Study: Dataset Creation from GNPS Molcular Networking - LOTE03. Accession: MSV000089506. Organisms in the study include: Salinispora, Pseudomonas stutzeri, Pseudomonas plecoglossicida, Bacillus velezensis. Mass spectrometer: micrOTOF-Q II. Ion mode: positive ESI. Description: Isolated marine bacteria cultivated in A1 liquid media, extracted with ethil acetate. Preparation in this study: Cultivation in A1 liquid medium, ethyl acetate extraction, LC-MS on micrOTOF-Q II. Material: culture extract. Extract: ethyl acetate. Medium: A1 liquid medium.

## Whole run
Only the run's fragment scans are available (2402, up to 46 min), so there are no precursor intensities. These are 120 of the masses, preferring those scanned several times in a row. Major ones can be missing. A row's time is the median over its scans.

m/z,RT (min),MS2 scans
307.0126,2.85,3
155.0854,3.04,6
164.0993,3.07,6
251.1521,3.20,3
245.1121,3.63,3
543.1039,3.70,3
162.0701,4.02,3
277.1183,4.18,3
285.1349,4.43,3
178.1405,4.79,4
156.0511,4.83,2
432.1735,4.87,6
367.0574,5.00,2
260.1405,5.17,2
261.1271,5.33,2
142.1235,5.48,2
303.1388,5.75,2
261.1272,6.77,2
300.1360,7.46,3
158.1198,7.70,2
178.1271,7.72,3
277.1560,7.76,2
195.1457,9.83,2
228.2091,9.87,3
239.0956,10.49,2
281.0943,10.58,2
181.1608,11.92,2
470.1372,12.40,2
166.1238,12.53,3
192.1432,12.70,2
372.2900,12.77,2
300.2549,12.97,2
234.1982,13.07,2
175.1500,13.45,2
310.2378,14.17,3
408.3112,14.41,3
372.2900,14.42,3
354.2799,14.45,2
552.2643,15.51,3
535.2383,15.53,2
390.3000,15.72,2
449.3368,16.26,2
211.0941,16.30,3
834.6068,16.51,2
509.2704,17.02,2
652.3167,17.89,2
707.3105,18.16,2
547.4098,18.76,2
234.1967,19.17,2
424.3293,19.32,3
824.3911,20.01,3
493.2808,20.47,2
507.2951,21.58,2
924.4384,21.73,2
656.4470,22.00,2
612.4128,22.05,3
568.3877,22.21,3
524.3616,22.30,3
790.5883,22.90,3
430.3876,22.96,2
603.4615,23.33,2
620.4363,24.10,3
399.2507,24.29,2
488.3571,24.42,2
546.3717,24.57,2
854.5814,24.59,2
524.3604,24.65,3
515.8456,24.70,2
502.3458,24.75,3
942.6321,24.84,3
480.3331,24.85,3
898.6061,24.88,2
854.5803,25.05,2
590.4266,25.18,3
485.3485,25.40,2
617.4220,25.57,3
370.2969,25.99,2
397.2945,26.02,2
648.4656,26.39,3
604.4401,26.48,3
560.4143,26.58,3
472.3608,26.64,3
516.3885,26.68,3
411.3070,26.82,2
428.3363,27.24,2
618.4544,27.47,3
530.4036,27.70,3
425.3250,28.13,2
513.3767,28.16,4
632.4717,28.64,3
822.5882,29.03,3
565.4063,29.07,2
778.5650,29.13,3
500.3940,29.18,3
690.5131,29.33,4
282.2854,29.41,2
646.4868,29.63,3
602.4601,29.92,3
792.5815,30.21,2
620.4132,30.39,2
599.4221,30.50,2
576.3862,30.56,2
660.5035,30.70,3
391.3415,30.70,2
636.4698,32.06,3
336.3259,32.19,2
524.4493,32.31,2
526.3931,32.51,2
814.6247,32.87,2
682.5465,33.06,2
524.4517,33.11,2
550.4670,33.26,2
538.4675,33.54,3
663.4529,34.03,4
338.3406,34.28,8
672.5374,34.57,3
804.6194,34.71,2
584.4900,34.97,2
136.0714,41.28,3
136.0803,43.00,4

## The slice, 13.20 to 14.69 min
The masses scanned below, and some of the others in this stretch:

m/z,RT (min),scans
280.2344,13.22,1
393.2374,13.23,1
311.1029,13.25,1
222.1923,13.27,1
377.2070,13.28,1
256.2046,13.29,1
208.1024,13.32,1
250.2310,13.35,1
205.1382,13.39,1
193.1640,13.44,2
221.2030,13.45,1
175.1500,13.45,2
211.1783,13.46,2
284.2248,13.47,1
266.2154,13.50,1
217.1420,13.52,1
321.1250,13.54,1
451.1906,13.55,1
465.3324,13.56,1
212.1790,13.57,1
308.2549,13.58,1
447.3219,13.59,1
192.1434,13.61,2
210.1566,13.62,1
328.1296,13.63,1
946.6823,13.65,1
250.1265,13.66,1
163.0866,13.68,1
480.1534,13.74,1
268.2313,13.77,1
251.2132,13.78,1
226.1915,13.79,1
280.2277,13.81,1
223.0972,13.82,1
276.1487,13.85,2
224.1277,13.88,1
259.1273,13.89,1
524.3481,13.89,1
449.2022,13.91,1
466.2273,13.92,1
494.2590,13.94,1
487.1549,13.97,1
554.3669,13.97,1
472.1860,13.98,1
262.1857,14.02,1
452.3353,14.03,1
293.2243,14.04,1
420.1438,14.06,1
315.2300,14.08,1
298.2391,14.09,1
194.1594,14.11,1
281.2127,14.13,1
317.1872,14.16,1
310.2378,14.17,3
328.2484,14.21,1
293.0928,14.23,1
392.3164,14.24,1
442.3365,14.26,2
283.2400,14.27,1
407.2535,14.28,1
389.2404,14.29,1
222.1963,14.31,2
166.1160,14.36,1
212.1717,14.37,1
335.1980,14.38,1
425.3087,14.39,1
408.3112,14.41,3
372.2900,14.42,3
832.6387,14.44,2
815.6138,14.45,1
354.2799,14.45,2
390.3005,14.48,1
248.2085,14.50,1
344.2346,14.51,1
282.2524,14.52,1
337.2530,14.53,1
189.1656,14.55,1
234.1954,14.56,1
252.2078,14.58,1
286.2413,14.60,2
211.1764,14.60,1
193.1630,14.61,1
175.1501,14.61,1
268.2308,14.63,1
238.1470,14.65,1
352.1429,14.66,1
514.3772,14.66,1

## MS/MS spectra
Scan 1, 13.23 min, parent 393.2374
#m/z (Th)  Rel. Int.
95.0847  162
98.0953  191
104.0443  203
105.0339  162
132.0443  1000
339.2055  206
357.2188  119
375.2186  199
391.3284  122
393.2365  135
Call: Neutral losses: 3 H2O to 339.2055. Small ions: 98.0953 C6H12N+.

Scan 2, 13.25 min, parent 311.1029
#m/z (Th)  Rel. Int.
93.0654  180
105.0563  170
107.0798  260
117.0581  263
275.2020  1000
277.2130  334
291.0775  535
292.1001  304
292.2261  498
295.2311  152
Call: Small ions: 107.0798 C3H11N2O2+.

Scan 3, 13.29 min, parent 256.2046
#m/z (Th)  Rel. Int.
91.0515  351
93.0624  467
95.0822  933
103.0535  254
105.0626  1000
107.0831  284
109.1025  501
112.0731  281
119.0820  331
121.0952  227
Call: Small ions: 109.1025 C8H13+.

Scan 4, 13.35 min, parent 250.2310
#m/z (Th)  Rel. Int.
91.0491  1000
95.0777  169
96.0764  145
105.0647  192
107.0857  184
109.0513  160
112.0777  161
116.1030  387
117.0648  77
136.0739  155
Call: Unassigned.

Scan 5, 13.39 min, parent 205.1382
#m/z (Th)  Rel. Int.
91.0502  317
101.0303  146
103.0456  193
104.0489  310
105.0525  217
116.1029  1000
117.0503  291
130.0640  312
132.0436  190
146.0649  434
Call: Neutral losses: C3H9N to 146.0649.

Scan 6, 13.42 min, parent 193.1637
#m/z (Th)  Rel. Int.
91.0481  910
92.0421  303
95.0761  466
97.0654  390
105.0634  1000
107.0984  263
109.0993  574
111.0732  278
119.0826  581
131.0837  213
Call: No annotation.

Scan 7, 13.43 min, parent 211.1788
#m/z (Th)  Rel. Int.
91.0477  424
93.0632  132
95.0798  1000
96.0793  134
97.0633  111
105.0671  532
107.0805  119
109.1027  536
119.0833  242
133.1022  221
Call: Unassigned.

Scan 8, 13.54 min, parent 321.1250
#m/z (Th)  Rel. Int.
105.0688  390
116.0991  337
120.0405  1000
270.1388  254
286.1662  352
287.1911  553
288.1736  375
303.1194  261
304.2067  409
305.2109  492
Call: Unknown.

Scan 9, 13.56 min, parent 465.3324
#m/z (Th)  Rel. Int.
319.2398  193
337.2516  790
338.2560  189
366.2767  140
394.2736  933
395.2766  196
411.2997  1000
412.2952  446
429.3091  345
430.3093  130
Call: Likely formula C26H44N2O5 ([M+H]+, ion C26H45N2O5+).
Structure candidates for C26H44N2O5 [M+H]+, most likely first:
- CC(CCC(=O)NCC(N)=O)C1CCC2C3C(O)CC4CC(O)CCC4(C)C3CC(O)C12C (in silico), p=16%
- none of these, p=84%
Assigned peaks:
- 394.2736 = C26H36NO2+
- 411.2997 = C26H39N2O2+ (loss of 3 H2O)
- 429.3091 = C26H41N2O3+ (loss of 2 H2O)

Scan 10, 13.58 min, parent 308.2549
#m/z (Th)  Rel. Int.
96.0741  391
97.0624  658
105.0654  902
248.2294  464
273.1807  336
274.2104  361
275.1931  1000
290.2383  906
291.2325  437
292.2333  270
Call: Not annotated.

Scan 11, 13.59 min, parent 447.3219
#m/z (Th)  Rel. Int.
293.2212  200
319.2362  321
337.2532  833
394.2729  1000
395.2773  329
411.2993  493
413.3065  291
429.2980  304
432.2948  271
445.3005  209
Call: Elutes with scan 9, and the two masses fit one molecule, C26H44N2O5, as [M+H]+ there and [M+H-H2O]+ here. That would make the ion C26H43N2O4+.
Assigned peaks:
- 293.2212 = C17H29N2O2+
- 319.2362 = C19H31N2O2+
- 337.2532 = C24H33O+
- 394.2729 = C26H36NO2+ (loss of 2 H2O + NH3)
- 411.2993 = C26H39N2O2+ (loss of 2 H2O)

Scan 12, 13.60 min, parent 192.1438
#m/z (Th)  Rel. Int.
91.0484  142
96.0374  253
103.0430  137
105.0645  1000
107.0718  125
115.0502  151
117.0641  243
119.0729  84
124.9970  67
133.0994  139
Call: Small ions: 117.0641 C4H9N2O2+, 105.0645 C3H9N2O2+.

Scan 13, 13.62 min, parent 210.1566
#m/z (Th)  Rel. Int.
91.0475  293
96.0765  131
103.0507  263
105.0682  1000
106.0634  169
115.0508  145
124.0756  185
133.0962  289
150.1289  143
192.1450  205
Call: Neutral losses: H2O to 192.1450.

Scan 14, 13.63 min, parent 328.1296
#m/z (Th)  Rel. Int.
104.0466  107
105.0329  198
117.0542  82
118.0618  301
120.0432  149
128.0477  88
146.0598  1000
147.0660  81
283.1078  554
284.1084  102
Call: Best ion formula, uncertain: C17H18N3O4+.
Assigned peaks:
- 105.0329 = C7H5O+
- 117.0542 = C5H9O3+
- 118.0618 = C3H8N3O2+
- 120.0432 = C7H6NO+
- 146.0598 = C9H8NO+
- 283.1078 = C16H15N2O3+ (loss of CH3NO)

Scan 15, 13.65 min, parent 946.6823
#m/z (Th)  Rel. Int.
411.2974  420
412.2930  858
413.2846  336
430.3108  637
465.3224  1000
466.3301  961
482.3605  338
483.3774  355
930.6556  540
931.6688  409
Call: Appears at about the same time as scan 9, and together they fit one molecule, C26H44N2O5, as [M+H]+ there and [2M+NH4]+ here. The ion is then C52H92N5O10+.
Assigned peaks:
- 930.6556 = C51H88N5O10+ (loss of CH4)

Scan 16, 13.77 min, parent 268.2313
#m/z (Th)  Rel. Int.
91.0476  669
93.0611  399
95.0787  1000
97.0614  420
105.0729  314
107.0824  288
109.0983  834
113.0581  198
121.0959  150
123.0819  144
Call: Small ions: 121.0959 C4H13N2O2+.

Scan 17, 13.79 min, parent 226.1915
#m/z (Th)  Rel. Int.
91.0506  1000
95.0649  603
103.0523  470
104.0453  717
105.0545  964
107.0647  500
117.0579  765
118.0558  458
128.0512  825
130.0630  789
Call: Unknown.

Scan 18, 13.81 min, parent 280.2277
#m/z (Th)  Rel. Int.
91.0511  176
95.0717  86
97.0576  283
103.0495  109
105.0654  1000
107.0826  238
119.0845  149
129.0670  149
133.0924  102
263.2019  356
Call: Best ion formula, uncertain: C17H30NO2+. Some main peaks are unassigned, so the spectrum may be mixed.

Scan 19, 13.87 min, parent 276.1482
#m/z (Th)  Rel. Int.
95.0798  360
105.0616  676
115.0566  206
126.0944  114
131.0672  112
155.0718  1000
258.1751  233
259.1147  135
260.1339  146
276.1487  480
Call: Unknown.

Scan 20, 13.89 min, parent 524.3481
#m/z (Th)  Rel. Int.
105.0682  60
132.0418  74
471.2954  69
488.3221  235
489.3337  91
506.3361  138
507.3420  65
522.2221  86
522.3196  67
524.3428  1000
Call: Neutral losses: H2O to 506.3361, 2 H2O to 488.3221.

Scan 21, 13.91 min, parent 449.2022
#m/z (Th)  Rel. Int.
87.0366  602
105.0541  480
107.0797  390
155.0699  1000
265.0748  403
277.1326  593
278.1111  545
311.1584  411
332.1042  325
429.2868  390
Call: The ion is C20H33O11+. This ion alone may not settle the call. Some main peaks are unassigned, so the spectrum may be mixed.

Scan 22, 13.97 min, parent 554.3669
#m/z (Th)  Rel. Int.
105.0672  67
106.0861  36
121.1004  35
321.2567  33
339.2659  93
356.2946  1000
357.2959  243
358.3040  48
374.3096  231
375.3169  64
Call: Likely formula C30H51NO8 ([M+H]+, ion C30H52NO8+).
Assigned peaks:
- 356.2946 = C24H38NO+
- 374.3096 = C24H40NO2+

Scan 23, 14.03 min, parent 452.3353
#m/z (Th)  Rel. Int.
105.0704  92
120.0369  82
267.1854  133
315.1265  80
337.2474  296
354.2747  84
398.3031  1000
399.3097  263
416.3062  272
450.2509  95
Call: Best ion formula, uncertain: C26H46NO5+. This scan alone may not settle the call.
Assigned peaks:
- 105.0704 = C8H9+
- 399.3097 = C23H43O5+ (loss of C3H3N)

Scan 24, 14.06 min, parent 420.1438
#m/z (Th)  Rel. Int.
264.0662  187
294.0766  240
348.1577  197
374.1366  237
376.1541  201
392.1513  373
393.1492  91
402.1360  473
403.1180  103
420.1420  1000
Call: Neutral losses: NH3 to 403.1180, CO2 to 376.1541, CH2O2 to 374.1366. Tentative formulas, best first: C24H22NO6+ 0.45; C16H26N3O8S+ 0.25; C22H23NNaO6+ 0.23.

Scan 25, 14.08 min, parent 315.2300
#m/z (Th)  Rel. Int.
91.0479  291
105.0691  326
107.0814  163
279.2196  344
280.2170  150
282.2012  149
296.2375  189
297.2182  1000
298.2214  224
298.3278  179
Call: Best ion formula, uncertain: C21H31O2+. This scan alone may not settle the call. Some main peaks are unassigned, so the spectrum may be mixed.

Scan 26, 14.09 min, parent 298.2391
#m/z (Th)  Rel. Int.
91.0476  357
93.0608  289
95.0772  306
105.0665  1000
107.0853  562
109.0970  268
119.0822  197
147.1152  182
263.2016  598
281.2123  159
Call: Best ion formula, uncertain: C17H32NO3+. Some main peaks are unassigned, so the spectrum may be mixed.

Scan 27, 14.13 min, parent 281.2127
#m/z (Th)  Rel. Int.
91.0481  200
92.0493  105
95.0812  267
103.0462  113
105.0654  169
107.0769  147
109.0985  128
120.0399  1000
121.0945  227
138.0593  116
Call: Best ion formula, uncertain: C17H29O3+. This ion alone may not settle the call. Some main peaks are unassigned, so the spectrum may be mixed.

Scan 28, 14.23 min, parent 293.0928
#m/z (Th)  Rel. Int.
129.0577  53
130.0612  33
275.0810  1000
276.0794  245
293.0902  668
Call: Likely formula C17H12N2O3 ([M+H]+, ion C17H13N2O3+).
Assigned peaks:
- 275.0810 = C17H11N2O2+ (loss of H2O)
- 293.0902 = precursor

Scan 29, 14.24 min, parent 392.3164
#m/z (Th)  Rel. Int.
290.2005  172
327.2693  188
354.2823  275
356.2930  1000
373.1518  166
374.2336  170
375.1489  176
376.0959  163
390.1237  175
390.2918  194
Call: Neutral losses: 2 H2O to 356.2930. Tentative formulas, best first: C24H42NO3+ 0.49.

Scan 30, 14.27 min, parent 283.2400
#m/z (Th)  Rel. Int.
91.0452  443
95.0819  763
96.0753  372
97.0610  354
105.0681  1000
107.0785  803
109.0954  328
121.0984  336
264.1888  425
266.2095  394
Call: Unknown.

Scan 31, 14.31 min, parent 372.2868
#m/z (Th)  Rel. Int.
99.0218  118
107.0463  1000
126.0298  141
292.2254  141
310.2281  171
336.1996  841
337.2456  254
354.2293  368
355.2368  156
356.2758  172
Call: Best ion formula, uncertain: C24H38NO2+. This scan alone may not settle the call. Some main peaks are unassigned, so the spectrum may be mixed.

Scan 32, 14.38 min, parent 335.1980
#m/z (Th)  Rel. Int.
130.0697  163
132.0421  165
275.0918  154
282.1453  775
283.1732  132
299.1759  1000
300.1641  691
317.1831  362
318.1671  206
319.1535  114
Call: Best ion formula, uncertain: C18H27N2O4+.

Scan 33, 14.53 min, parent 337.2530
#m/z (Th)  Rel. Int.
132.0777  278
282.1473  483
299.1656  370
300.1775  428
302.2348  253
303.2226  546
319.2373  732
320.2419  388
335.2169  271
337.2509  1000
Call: Best ion formula, uncertain: C24H33O+. May be an in-source fragment. Some main peaks are unassigned, so the spectrum may be mixed.

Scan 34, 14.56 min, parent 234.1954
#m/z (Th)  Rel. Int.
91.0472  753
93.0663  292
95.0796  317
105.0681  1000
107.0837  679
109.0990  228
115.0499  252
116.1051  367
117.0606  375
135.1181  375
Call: Small ions: 135.1181 C10H15+.

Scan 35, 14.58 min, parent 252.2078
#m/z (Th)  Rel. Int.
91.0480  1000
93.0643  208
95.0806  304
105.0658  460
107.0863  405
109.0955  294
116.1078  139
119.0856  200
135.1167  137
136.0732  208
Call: Small ions: 107.0863 C8H11+.

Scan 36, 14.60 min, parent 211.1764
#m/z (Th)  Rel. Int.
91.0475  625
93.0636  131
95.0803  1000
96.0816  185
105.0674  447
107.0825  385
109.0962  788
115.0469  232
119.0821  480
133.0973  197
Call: Unassigned.

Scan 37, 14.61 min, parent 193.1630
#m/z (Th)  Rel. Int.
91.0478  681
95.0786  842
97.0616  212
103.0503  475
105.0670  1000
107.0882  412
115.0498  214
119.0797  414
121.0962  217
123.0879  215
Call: Unassigned.

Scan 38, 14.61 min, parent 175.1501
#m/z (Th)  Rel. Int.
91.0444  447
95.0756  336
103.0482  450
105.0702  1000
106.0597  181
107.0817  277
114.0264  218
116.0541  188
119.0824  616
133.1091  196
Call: Best ion formula, uncertain: C13H19+. Some main peaks are unassigned, so the spectrum may be mixed.

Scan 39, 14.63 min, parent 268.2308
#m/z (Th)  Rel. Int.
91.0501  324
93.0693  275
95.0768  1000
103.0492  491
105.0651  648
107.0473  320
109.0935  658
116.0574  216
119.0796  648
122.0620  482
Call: No confident match or formula.

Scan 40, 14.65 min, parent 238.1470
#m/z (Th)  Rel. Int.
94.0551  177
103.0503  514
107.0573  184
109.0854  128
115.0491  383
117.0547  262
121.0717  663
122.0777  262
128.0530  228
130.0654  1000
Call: Unassigned.

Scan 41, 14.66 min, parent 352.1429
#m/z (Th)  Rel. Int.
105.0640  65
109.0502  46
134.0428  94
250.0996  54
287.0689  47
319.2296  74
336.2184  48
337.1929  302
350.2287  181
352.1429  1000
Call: Not annotated.

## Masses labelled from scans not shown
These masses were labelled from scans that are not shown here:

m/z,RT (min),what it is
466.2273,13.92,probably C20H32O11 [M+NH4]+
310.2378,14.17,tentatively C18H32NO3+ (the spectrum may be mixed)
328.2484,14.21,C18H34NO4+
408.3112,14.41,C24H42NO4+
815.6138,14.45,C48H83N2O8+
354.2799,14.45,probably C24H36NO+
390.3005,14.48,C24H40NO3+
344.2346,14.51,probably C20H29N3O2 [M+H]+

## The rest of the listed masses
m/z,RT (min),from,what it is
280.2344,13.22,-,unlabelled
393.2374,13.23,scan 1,unlabelled
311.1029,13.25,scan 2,unlabelled
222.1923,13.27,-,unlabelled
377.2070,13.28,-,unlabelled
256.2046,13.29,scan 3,unlabelled
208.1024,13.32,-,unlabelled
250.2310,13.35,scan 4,unlabelled
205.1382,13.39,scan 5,unlabelled
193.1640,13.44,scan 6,unlabelled
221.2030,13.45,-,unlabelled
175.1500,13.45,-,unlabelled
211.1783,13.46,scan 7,unlabelled
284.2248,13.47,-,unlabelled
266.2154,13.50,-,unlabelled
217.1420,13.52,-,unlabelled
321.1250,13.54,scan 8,unlabelled
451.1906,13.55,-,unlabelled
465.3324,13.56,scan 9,probably C26H44N2O5 [M+H]+
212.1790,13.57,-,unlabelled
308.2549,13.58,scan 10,unlabelled
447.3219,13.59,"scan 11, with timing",probably [M+H-H2O]+ of the molecule that gives 465.3324 (C26H44N2O5)
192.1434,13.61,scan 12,unlabelled
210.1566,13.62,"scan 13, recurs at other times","unlabelled (perhaps background, or a peak's tail)"
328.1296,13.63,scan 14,tentatively C17H18N3O4+
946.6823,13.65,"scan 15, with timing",probably [2M+NH4]+ of the molecule that gives 465.3324 (C26H44N2O5)
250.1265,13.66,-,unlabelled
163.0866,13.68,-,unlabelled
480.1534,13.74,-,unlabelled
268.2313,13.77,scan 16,unlabelled
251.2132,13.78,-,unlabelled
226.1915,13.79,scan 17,unlabelled
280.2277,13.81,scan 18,tentatively C17H30NO2+ (the spectrum may be mixed)
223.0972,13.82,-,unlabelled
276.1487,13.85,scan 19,unlabelled
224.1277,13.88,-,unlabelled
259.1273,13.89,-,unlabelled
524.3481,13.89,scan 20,unlabelled
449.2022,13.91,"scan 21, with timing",probably [M+H]+ of the molecule that gives 466.2273 (C20H32O11)
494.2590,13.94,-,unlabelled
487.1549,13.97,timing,probably [M+K]+ of the molecule that gives 466.2273 (C20H32O11)
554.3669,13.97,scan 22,probably C30H51NO8 [M+H]+
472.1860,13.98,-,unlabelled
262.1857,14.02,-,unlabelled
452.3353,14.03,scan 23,tentatively C26H46NO5+
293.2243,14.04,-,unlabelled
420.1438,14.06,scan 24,unlabelled
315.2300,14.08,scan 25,tentatively C21H31O2+ (the spectrum may be mixed)
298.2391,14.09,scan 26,tentatively C17H32NO3+ (the spectrum may be mixed)
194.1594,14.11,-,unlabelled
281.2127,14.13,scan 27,tentatively C17H29O3+ (the spectrum may be mixed)
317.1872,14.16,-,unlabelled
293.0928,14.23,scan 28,probably C17H12N2O3 [M+H]+
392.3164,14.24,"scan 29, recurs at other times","unlabelled (perhaps background, or a peak's tail)"
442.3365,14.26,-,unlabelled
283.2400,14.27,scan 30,unlabelled
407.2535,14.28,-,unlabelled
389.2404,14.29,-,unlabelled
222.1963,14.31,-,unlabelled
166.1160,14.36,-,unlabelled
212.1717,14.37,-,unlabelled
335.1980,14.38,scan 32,tentatively C18H27N2O4+
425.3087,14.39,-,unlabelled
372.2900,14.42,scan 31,tentatively C24H38NO2+ (the spectrum may be mixed)
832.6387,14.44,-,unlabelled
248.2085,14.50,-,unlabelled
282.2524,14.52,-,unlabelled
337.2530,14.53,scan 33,tentatively C24H33O+ (the spectrum may be mixed)
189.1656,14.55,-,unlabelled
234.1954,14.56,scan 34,unlabelled
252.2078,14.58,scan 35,unlabelled
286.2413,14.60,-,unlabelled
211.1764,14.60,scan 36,unlabelled
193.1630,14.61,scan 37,unlabelled
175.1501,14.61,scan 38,tentatively C13H19+ (the spectrum may be mixed)
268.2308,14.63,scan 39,unlabelled
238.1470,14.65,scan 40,unlabelled
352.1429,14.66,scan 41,unlabelled
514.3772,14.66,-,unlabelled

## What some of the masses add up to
- At 13.56 min, 3 masses probably come from one molecule, C26H44N2O5: 465.3324 [M+H]+, 447.3219 [M+H-H2O]+ and 946.6823 [2M+NH4]+.
- At 13.92 min, 3 masses probably come from one molecule, C20H32O11: 466.2273 [M+NH4]+, 449.2022 [M+H]+ and 487.1549 [M+K]+.